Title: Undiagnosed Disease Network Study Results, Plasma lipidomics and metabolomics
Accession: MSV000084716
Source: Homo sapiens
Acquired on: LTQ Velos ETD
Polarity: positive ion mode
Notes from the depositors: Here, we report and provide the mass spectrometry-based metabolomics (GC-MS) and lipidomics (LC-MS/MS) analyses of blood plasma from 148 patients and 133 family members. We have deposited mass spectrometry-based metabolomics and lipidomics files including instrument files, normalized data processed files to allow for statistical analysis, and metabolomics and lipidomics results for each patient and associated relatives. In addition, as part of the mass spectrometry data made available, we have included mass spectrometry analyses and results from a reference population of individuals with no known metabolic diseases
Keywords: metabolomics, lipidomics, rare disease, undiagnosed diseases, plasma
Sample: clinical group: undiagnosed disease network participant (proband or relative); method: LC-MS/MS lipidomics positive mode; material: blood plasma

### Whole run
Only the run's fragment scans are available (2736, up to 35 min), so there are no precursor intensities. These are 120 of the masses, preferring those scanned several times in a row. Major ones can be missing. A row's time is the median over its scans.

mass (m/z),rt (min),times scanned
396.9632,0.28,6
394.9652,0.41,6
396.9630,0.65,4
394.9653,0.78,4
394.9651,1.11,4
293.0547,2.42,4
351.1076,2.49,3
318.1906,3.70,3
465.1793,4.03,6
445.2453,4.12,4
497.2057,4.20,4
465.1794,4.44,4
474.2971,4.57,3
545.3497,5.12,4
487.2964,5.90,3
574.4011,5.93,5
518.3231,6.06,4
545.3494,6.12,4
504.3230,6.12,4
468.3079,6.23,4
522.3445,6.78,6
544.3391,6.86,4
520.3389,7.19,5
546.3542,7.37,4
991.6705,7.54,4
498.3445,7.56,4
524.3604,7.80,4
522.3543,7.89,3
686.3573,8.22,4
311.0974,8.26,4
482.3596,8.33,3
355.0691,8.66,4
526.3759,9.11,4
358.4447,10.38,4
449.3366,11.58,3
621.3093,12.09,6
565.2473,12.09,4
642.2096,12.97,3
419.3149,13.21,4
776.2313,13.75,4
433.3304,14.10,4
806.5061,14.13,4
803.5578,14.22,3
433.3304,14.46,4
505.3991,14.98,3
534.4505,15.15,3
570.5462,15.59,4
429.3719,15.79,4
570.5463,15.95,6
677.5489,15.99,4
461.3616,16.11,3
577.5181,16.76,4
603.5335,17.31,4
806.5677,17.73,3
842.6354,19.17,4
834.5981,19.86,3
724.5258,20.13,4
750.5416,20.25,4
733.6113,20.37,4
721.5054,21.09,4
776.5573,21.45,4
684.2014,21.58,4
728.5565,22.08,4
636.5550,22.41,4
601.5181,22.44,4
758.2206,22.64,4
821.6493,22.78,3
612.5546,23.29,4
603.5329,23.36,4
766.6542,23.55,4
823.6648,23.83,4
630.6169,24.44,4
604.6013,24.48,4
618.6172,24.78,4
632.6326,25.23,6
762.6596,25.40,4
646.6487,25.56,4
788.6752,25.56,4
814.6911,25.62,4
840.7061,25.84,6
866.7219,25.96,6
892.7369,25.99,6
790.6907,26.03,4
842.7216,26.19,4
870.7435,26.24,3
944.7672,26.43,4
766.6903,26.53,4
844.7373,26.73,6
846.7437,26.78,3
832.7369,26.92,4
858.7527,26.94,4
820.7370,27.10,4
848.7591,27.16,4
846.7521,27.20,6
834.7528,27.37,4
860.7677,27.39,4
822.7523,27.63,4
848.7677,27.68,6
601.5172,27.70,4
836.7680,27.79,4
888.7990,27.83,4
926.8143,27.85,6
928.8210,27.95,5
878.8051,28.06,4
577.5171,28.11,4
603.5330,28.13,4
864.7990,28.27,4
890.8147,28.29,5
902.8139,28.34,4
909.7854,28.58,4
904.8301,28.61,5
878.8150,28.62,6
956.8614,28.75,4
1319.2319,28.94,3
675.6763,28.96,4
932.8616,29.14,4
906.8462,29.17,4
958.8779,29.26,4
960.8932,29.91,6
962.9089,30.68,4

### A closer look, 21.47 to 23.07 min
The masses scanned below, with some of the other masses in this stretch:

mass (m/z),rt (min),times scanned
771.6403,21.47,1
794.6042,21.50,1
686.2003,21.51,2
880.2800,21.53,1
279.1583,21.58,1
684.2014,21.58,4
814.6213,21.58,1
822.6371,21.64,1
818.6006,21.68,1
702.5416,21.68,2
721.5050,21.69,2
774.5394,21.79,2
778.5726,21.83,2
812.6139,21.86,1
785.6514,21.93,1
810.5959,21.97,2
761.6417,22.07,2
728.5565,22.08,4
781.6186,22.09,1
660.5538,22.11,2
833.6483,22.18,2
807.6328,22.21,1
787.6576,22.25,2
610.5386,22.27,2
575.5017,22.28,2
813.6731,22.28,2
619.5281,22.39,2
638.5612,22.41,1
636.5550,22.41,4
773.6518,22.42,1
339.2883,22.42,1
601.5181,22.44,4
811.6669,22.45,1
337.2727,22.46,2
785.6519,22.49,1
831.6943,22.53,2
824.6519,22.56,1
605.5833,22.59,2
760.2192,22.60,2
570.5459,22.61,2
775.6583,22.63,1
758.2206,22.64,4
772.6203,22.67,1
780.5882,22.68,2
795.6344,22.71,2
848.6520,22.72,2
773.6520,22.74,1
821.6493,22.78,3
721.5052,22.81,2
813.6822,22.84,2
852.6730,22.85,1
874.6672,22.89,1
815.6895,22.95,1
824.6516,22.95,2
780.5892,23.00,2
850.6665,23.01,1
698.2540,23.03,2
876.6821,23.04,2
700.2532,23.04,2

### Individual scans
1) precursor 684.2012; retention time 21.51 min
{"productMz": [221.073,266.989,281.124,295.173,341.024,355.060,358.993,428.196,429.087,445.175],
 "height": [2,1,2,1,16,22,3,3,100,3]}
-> Likely siloxane background ion. A better scan would help confirm this. (p = 0.93)

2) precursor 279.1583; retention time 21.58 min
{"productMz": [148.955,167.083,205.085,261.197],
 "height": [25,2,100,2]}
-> Composition C16H23O4+; not identified further. A better scan would help confirm this.

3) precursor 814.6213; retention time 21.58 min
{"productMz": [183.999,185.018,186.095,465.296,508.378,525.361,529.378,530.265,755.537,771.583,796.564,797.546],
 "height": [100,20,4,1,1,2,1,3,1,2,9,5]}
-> Best ion formula, uncertain: C46H87NO8P+. The selected precursor is its M+2 isotope peak.

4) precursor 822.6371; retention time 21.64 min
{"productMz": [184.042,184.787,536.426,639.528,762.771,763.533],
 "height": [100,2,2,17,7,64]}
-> Best ion formula, uncertain: C48H89NO7P+. A better scan would help confirm this.

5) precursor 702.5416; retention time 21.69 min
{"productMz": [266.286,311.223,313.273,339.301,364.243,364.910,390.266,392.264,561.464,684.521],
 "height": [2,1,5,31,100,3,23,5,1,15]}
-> Best ion formula, uncertain: C39H77NO7P+. A better scan would help confirm this.

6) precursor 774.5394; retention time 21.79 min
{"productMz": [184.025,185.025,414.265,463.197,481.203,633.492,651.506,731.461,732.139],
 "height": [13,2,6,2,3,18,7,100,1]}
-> Best ion formula, uncertain: C43H78NNaO7P+. A better scan would help confirm this. Much of the strong signal is not assigned to this ion.

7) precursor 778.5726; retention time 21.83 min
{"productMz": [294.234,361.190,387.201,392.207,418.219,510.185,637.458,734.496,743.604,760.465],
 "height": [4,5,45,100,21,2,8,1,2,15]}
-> Best ion formula, uncertain: C45H81NO7P+.

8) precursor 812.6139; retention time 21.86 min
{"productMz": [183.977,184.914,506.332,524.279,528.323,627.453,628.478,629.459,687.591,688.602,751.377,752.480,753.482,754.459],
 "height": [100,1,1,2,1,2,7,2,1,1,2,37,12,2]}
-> Best ion formula, uncertain: C46H87NO8P+. A better scan would help confirm this. (p = 0.84)

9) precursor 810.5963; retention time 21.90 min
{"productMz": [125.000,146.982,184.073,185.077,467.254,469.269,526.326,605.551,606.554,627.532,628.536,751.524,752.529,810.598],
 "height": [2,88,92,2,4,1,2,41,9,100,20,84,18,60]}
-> Composition C44H86NNaO8P+; not identified further. A better scan would help confirm this. (p = 0.93)

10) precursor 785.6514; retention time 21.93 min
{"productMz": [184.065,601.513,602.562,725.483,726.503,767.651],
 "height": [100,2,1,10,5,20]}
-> Likely the lipid SM 40:2;O2 (C45H89N2O6P, [M+H]+). (p = 0.83)

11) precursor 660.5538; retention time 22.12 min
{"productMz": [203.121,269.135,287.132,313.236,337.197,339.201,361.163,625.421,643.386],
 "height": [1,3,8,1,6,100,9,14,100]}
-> Composition C41H74NO5+; not identified further. A better scan would help confirm this. Much of the strong signal is not assigned to this ion.

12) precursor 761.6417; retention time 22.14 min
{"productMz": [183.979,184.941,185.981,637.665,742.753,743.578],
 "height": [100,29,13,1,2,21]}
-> Best ion formula, uncertain: C43H88N2O6P+. The selected precursor is its M+2 isotope peak.

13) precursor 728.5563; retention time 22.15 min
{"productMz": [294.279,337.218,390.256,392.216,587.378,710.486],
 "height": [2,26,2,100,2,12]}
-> Best ion formula, uncertain: C41H79NO7P+. A better scan would help confirm this.

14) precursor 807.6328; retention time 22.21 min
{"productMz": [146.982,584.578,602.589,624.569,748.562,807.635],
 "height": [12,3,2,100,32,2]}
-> A weak lead: SM 40:2;O2, C45H89N2O6P, [M+Na]+. (p = 0.51)

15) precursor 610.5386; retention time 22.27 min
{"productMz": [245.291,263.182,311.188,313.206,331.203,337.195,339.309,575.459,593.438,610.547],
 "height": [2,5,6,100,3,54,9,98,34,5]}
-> Composition C37H72NO5+; not identified further. A better scan would help confirm this. Much of the strong signal is not assigned to this ion.

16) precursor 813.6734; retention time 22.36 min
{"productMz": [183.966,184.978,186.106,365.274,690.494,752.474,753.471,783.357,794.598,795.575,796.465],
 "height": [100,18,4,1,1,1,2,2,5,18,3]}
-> Best ion formula, uncertain: C47H92N2O6P+. The selected precursor is its M+2 isotope peak.

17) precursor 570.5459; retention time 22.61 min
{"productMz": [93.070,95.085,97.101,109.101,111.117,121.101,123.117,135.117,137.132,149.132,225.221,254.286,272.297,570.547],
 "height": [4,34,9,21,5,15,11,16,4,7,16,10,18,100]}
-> Best ion formula, uncertain: C35H72NO4+. A better scan would help confirm this. (p = 0.70)

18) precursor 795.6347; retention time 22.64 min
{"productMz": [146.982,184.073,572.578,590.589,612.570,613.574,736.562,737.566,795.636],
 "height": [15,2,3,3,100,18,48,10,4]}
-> Assigned product ions: 736.562 C41H80NNaO6P+, 146.982 C2H5NaO4P+. Ion C44H89N2NaO6P+, likely [M+Na]+ of C44H89N2O6P; structure open. (p = 0.78) Class: Sphingolipids.

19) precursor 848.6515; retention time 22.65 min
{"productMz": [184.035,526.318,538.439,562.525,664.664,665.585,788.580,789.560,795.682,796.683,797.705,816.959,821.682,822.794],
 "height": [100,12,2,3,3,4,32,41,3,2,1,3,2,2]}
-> Best ion formula, uncertain: C50H91NO7P+. A better scan would help confirm this. Much of the strong signal is not assigned to this ion.

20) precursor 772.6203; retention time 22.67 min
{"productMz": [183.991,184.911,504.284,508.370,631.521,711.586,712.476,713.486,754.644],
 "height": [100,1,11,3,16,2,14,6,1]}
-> Best ion formula, uncertain: C44H87NO7P+. A better scan would help confirm this.

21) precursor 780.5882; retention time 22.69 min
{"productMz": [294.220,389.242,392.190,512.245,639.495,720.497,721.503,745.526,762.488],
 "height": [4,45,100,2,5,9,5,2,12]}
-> Composition C45H83NO7P+; not identified further. A better scan would help confirm this. (p = 0.96)

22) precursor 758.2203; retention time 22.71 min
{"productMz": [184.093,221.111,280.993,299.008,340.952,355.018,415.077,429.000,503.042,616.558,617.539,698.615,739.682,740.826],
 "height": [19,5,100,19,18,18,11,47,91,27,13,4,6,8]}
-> Likely siloxane background ion. A better scan would help confirm this. (p = 0.93)

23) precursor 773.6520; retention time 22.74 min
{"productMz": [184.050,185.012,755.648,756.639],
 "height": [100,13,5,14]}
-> Comes out with scan 18, and together they fit one molecule, C44H89N2O6P, as [M+Na]+ there and [M+H]+ here. The ion is then C44H90N2O6P+.

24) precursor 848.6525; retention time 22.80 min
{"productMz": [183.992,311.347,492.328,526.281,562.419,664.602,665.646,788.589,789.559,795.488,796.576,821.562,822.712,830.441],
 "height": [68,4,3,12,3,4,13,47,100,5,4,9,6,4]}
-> Best ion formula, uncertain: C50H91NO7P+. A better scan would help confirm this.

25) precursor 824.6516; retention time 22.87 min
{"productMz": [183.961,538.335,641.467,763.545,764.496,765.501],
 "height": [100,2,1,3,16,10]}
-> Best ion formula, uncertain: C48H91NO7P+. A better scan would help confirm this. Much of the strong signal is not assigned to this ion.

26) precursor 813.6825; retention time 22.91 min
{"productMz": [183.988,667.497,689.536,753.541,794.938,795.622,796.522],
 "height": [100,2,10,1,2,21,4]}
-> Best ion formula, uncertain: C47H94N2O6P+.

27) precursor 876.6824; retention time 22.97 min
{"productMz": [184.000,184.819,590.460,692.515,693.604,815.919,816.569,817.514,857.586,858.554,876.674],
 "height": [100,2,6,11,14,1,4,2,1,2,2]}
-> Likely the lipid PC O-44:6 (C52H94NO7P, [M+H]+). A better scan would help confirm this. (p = 0.75)

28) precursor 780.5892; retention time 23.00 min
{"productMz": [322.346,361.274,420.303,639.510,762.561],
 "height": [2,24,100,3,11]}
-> Best ion formula, uncertain: C45H83NO7P+. A better scan would help confirm this. (p = 0.80)

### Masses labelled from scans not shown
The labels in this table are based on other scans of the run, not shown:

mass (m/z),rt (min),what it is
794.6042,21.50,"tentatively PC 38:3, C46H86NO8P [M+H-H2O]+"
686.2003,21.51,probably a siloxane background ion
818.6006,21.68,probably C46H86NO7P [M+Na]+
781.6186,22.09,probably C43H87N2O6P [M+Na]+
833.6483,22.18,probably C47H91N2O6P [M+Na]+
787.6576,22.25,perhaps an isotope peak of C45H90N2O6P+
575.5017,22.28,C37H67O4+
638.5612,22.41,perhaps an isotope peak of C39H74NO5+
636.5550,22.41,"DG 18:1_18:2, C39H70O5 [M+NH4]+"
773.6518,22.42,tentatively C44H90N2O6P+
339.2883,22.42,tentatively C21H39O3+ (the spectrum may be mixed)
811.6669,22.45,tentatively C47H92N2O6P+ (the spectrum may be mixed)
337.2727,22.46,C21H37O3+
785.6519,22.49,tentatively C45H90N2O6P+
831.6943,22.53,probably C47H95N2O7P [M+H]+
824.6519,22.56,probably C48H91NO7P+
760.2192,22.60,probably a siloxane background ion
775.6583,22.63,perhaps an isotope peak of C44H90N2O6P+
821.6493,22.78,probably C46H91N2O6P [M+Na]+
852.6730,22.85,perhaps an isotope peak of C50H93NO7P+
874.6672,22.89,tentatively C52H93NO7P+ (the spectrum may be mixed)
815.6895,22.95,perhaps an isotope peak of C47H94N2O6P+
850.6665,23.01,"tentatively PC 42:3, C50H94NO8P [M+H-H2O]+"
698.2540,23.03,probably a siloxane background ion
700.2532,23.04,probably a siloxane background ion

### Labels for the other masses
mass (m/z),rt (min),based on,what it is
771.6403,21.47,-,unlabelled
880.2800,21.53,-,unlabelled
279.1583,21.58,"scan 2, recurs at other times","probably C16H23O4+ (perhaps background, or a peak's tail)"
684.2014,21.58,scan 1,probably a siloxane background ion
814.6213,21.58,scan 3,perhaps an isotope peak of C46H87NO8P+
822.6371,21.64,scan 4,tentatively C48H89NO7P+
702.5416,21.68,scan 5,tentatively C39H77NO7P+
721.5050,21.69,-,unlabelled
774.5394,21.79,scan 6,tentatively C43H78NNaO7P+ (the spectrum may be mixed)
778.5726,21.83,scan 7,tentatively C45H81NO7P+
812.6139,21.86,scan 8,tentatively C46H87NO8P+
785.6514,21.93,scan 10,"likely SM 40:2;O2, C45H89N2O6P [M+H]+"
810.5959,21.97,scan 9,probably C44H86NNaO8P+
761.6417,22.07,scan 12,perhaps an isotope peak of C43H88N2O6P+
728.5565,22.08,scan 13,tentatively C41H79NO7P+
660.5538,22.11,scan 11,probably C41H74NO5+ (the spectrum may be mixed)
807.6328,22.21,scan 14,"tentatively SM 40:2;O2, C45H89N2O6P [M+Na]+"
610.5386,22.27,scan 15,probably C37H72NO5+ (the spectrum may be mixed)
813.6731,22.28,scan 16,perhaps an isotope peak of C47H92N2O6P+
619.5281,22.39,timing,probably [M+H]+ of the molecule that gives 636.5550 (DG 18:1_18:2)
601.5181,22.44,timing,probably [M+H-H2O]+ of the molecule that gives 636.5550 (DG 18:1_18:2)
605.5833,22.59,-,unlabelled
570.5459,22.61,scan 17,tentatively C35H72NO4+
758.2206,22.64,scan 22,probably a siloxane background ion
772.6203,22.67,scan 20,tentatively C44H87NO7P+
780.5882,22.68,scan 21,probably C45H83NO7P+
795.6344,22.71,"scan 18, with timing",probably [M+Na]+ of the molecule that gives 773.6520 (C44H89N2O6P)
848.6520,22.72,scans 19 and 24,tentatively C50H91NO7P+ (the spectrum may be mixed)
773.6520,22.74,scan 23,probably C44H89N2O6P [M+H]+
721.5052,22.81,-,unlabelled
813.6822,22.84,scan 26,tentatively C47H94N2O6P+
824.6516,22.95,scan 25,tentatively C48H91NO7P+ (the spectrum may be mixed)
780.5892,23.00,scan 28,tentatively C45H83NO7P+
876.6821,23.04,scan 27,"likely PC O-44:6, C52H94NO7P [M+H]+"

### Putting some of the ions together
- At 22.41 min, 3 masses probably come from one molecule, DG 18:1_18:2 (C39H70O5): 636.5550 [M+NH4]+, 619.5281 [M+H]+ and 601.5181 [M+H-H2O]+.
- At 22.74 min, 2 masses probably come from one molecule, C44H89N2O6P: 773.6520 [M+H]+ and 795.6344 [M+Na]+.